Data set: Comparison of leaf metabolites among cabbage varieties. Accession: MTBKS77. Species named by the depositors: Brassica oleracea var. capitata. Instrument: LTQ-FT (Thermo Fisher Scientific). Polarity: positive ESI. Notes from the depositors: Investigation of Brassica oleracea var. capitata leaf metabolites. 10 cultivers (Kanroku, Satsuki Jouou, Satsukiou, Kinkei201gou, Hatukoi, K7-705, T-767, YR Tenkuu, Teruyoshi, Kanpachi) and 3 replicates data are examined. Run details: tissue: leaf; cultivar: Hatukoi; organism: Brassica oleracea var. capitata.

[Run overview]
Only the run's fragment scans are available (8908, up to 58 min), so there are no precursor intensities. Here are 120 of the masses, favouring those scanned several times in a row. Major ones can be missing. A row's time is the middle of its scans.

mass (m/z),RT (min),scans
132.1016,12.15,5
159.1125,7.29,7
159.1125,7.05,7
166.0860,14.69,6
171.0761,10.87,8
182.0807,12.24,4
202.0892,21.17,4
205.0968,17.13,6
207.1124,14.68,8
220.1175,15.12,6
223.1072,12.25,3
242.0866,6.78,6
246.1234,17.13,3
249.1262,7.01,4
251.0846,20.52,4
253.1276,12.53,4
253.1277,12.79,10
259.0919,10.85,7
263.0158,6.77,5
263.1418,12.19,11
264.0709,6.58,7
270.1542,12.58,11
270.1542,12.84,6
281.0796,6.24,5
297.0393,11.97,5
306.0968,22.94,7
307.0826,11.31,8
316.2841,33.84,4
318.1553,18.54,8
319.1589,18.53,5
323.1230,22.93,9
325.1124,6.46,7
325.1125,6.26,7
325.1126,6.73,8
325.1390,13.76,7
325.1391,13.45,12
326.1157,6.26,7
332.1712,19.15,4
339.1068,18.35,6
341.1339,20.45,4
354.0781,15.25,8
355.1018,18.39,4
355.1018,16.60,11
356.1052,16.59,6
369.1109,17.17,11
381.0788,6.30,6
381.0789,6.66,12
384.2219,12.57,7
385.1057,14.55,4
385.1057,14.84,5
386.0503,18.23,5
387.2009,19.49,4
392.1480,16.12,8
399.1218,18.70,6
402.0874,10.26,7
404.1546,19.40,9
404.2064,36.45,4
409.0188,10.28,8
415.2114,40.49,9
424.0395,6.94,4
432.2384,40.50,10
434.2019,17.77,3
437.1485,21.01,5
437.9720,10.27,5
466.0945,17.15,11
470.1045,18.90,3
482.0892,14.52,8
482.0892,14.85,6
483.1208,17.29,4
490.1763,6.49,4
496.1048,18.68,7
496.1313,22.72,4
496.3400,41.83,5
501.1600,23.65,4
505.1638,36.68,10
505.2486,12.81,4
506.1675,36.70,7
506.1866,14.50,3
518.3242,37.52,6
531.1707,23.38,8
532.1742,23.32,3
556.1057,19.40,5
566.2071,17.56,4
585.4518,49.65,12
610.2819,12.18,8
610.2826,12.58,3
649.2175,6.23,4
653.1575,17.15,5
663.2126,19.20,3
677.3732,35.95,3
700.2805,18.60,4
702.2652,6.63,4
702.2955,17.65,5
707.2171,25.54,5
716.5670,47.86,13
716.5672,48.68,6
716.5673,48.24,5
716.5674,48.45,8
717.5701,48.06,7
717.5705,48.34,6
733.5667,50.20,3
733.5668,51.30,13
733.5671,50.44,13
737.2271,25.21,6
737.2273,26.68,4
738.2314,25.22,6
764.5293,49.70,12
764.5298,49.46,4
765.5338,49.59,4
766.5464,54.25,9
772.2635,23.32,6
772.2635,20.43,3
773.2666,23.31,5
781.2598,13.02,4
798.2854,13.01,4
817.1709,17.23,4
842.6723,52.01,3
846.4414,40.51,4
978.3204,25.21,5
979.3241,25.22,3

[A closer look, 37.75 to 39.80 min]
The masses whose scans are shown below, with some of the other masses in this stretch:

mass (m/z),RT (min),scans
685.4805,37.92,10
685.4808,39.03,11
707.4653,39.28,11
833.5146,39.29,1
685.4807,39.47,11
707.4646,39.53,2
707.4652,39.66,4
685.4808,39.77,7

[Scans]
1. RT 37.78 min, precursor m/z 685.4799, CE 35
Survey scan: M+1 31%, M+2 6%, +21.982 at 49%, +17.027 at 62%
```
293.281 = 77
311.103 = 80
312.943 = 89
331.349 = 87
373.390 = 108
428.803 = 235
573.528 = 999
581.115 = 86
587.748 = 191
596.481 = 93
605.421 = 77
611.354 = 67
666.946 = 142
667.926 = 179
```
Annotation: Ion formula probably C38H70O8P+. A better scan would help confirm this. Some main peaks are unassigned, so the spectrum may be mixed.

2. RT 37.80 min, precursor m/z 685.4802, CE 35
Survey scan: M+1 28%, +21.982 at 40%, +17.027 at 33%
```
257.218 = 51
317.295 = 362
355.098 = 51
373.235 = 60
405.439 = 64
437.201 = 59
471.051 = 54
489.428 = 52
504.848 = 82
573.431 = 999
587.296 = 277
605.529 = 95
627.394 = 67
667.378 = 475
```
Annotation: A weak lead: PA 35:3, C38H69O8P, [M+H]+. A better scan would help confirm this. Estimated probability 0.69.
Annotated peaks:
489.428 C32H57O3+

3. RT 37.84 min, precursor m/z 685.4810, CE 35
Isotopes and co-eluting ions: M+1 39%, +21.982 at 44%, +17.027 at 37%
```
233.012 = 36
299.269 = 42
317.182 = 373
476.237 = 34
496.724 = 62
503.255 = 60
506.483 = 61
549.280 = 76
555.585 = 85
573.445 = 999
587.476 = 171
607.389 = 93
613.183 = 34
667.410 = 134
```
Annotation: A weak lead: PA 35:3, C38H69O8P, [M+H]+. A better scan would help confirm this. Estimated probability 0.69.
Annotated peaks:
587.476 C34H68O5P+ (C4H2O3 lost)
573.445 C36H62O3P+

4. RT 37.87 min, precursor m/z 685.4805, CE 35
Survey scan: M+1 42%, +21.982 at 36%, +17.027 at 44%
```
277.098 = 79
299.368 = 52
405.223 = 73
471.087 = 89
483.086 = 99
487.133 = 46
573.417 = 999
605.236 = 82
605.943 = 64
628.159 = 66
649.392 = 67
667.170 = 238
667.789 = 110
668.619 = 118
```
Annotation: Ion formula probably C38H70O8P+. A better scan would help confirm this.

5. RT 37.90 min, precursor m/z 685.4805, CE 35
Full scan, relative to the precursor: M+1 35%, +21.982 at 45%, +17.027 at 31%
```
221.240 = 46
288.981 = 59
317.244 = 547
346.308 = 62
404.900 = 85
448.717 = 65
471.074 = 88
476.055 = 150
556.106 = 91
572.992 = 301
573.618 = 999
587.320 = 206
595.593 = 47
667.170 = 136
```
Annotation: Ion formula probably C38H70O8P+. A better scan would help confirm this. Some main peaks are unassigned, so the spectrum may be mixed.

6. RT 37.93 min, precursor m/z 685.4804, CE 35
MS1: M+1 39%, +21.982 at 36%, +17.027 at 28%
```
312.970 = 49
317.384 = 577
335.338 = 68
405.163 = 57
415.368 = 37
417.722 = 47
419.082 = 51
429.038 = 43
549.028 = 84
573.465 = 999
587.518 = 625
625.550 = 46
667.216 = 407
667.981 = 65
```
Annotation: Ion formula probably C38H70O8P+. A better scan would help confirm this. Some main peaks are unassigned, so the spectrum may be mixed.

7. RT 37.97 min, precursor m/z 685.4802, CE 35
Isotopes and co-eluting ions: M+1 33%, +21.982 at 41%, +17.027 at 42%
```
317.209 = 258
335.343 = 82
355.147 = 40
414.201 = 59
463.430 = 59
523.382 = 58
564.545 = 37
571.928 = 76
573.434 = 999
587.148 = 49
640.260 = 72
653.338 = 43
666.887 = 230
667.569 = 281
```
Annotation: Ion formula probably C38H70O8P+. A better scan would help confirm this.

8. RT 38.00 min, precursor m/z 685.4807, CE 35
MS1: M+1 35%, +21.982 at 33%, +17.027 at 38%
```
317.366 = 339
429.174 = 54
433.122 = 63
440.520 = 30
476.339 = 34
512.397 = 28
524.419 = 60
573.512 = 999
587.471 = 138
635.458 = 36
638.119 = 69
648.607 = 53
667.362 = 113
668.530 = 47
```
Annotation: Ion formula probably C38H70O8P+. A better scan would help confirm this.

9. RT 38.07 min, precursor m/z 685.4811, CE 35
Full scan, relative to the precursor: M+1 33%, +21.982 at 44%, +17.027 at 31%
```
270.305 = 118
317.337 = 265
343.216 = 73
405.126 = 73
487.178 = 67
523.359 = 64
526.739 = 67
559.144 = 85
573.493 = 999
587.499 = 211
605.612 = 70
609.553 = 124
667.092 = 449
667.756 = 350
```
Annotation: A weak lead: PA 35:3, C38H69O8P, [M+H]+. Some main peaks are unassigned, so the spectrum may be mixed.

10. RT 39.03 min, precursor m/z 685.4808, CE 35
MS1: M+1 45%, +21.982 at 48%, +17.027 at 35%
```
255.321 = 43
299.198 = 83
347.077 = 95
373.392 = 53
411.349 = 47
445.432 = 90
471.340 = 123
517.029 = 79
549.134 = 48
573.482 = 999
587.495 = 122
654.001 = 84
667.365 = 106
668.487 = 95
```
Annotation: Ion formula probably C38H70O8P+. Estimated probability 0.57.
Candidates for C38H69O8P [M+H]+, with the chance of each:
CCCCC=CCC=CCCCCCCCC(=O)OC(COC(=O)CCCCCCCC=CCCCCCCC)COP(=O)(O)OC: 0.07
CCCCCC=CCC=CCCCCCCCC(=O)OC(COC(=O)CCCCCCCC=CCCCCCC)COP(=O)(O)OC: 0.06
CCCCCC=CCCCCCCCC(=O)OCC(COP(=O)(O)OC)OC(=O)CCCCCCCC=CCC=CCCCCCC: 0.04
CCC=CCC=CCC=CCCCCCCCCCC(=O)OC(COC(=O)CCCCCCCCCCCCC)COP(=O)(O)OC: 0.04
CCCC=CCC=CCCCCCCCC(=O)OC(COC(=O)CCCCCCCC=CCCCCCCCC)COP(=O)(O)OC: 0.04
other: 0.75
Annotated peaks:
471.340 C23H52O7P+
411.349 C25H47O4+

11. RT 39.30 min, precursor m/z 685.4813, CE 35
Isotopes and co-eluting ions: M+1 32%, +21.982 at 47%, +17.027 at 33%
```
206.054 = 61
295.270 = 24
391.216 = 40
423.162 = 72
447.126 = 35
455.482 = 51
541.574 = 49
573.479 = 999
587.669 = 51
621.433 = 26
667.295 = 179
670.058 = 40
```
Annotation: Ion formula probably C38H70O8P+. Estimated probability 0.60.
Candidates for C38H69O8P [M+H]+, with the chance of each:
CCCCCC=CCC=CCCCCCCCC(=O)OC(COC(=O)CCCCCCCC=CCCCCCC)COP(=O)(O)OC: 0.14
CCCCC=CCC=CCCCCCCCC(=O)OC(COC(=O)CCCCCCCC=CCCCCCCC)COP(=O)(O)OC: 0.09
CCC=CCC=CCC=CCCCCCCCCCC(=O)OC(COC(=O)CCCCCCCCCCCCC)COP(=O)(O)OC: 0.05
CCCC=CCCCCCCCC(=O)OCC(COP(=O)(O)OC)OC(=O)CCCCCCCCCC=CCC=CCCCCCC: 0.05
CCCC=CCC=CCCCCCCCC(=O)OC(COC(=O)CCCCCCCC=CCCCCCCCC)COP(=O)(O)OC: 0.05
other: 0.62
Annotated peaks:
455.482 C30H63O2+

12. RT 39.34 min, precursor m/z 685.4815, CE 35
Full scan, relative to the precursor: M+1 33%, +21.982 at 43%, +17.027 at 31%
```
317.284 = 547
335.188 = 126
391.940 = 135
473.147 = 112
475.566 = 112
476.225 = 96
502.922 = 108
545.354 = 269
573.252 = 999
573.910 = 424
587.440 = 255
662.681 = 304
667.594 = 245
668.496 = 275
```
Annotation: Ion formula probably C38H70O8P+. A better scan would help confirm this. Some main peaks are unassigned, so the spectrum may be mixed.

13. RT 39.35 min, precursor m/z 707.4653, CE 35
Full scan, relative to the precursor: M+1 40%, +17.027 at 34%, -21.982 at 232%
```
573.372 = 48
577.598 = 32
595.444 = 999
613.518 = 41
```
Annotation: A weak lead: PA 35:3, C38H69O8P, [M+Na]+. This ion alone may not settle the call. Estimated probability 0.53.

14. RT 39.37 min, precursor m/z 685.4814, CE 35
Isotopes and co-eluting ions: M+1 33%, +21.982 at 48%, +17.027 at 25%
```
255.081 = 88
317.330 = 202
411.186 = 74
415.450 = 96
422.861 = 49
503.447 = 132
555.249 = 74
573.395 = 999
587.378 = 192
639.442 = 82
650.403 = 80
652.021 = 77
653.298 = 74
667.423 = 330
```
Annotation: A weak lead: PA 35:3, C38H69O8P, [M+H]+. A better scan would help confirm this. Estimated probability 0.69.
Annotated peaks:
639.442 C36H64O7P+ (C2H6O lost)
573.395 C31H58O7P+
503.447 C33H59O3+

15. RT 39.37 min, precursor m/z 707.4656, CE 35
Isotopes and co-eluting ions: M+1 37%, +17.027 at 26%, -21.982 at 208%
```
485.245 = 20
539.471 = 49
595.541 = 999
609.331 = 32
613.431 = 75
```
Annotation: Ion formula probably C38H69NaO8P+. This ion alone may not settle the call. Some main peaks are unassigned, so the spectrum may be mixed.

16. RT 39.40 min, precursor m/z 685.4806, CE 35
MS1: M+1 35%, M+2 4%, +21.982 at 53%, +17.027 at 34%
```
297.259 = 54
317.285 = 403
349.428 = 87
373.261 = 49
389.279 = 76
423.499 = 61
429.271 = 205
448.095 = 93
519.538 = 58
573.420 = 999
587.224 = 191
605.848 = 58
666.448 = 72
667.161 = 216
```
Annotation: Ion formula probably C38H70O8P+. A better scan would help confirm this.

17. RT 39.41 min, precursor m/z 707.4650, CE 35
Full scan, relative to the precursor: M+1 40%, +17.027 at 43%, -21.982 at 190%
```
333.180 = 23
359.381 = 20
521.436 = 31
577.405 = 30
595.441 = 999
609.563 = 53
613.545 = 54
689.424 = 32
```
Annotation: A weak lead: PA 35:3, C38H69O8P, [M+Na]+. This ion alone may not settle the call. Estimated probability 0.66.

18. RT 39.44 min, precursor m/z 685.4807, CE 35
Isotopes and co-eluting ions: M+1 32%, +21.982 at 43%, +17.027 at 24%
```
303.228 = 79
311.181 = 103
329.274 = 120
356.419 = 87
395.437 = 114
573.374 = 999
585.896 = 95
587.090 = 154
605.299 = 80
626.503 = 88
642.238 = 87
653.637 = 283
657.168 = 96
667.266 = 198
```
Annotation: Ion formula probably C38H70O8P+. A better scan would help confirm this. Some main peaks are unassigned, so the spectrum may be mixed.

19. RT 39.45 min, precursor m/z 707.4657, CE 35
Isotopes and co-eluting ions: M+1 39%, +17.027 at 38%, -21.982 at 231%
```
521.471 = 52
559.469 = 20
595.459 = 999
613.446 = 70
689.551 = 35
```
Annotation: Ion formula probably C38H69NaO8P+. This ion alone may not settle the call.

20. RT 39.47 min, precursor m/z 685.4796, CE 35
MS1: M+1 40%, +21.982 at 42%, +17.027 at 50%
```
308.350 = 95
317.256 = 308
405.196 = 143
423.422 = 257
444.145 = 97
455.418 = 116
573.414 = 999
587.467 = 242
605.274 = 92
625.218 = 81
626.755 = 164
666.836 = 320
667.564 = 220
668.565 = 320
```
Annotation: Ion formula probably C38H70O8P+. A better scan would help confirm this. Some main peaks are unassigned, so the spectrum may be mixed.

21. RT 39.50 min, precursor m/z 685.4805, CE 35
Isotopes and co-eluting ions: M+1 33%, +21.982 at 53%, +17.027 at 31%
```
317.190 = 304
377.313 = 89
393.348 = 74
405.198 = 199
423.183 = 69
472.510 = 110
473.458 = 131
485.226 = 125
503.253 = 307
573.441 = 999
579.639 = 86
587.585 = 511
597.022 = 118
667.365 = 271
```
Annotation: Ion formula probably C38H70O8P+. A better scan would help confirm this.

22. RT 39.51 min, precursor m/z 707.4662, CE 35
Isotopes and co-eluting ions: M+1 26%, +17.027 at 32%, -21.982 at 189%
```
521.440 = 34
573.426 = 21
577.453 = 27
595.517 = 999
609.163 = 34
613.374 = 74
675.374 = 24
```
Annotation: Ion formula probably C38H69NaO8P+. This ion alone may not settle the call. Some main peaks are unassigned, so the spectrum may be mixed.

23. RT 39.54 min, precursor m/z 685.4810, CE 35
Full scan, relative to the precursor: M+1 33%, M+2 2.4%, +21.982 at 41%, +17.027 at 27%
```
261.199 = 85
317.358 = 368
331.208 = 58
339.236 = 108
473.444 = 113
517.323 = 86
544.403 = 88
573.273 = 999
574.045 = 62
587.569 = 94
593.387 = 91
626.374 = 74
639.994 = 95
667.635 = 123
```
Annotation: Ion formula probably C38H70O8P+. A better scan would help confirm this. Some main peaks are unassigned, so the spectrum may be mixed.

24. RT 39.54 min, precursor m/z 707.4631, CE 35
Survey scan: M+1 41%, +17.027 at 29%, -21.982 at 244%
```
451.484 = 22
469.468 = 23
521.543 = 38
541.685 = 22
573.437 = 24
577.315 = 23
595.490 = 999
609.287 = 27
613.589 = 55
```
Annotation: Ion formula probably C38H69NaO8P+. This ion alone may not settle the call.

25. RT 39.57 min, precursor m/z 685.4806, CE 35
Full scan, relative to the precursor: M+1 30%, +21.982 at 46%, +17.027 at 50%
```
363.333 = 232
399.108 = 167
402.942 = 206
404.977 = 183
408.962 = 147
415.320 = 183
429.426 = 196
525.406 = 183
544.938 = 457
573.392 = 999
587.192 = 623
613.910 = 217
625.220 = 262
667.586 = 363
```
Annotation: Ion formula probably C38H70O8P+. A better scan would help confirm this. Some main peaks are unassigned, so the spectrum may be mixed.

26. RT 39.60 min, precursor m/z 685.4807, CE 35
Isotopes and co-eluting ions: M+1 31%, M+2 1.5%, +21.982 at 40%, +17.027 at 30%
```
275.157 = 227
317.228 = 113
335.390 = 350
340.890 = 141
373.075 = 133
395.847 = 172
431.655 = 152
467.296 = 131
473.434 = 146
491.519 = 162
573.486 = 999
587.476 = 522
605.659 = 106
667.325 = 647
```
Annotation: A weak lead: PA 35:3, C38H69O8P, [M+H]+. A better scan would help confirm this. Estimated probability 0.69.
Annotated peaks:
587.476 C34H68O5P+ (C4H2O3 lost)
573.486 C37H65O4+
491.519 C34H67O+
473.434 C32H57O2+
317.228 C24H29+

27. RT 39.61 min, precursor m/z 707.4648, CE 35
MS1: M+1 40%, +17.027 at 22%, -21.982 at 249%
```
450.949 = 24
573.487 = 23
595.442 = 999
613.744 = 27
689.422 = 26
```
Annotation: A weak lead: PA 35:3, C38H69O8P, [M+Na]+. This ion alone may not settle the call. Estimated probability 0.52.
Annotated peaks:
595.442 C33H65NaO5P+

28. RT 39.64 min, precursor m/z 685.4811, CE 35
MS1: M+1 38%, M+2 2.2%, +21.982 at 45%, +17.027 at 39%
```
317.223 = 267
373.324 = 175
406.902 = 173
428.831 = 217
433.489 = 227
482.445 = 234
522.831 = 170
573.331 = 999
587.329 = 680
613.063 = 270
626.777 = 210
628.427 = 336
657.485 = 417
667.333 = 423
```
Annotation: Ion formula probably C38H70O8P+. A better scan would help confirm this. Some main peaks are unassigned, so the spectrum may be mixed.

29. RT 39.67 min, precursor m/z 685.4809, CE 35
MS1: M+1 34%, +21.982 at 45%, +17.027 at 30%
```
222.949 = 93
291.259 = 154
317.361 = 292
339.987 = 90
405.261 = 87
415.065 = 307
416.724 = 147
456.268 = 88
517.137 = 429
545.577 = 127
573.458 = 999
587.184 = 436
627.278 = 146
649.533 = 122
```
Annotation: Ion formula probably C38H70O8P+. A better scan would help confirm this. Some main peaks are unassigned, so the spectrum may be mixed.

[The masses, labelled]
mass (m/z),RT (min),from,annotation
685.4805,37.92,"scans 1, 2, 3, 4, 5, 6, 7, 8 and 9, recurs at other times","tentatively PA 35:3, C38H69O8P [M+H]+ (perhaps background, or a peak's tail)"
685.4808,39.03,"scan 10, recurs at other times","tentatively C38H70O8P+ (perhaps background, or a peak's tail)"
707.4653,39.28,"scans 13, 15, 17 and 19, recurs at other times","tentatively PA 35:3, C38H69O8P [M+Na]+ (perhaps background, or a peak's tail)"
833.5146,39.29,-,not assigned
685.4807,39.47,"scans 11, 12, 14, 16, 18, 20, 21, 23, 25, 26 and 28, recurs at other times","tentatively PA 35:3, C38H69O8P [M+H]+ (perhaps background, or a peak's tail)"
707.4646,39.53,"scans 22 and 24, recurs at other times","tentatively C38H69NaO8P+ (the spectrum may be mixed) (perhaps background, or a peak's tail)"
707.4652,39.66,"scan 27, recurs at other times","tentatively PA 35:3, C38H69O8P [M+Na]+ (perhaps background, or a peak's tail)"
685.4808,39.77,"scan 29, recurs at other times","tentatively C38H70O8P+ (the spectrum may be mixed) (perhaps background, or a peak's tail)"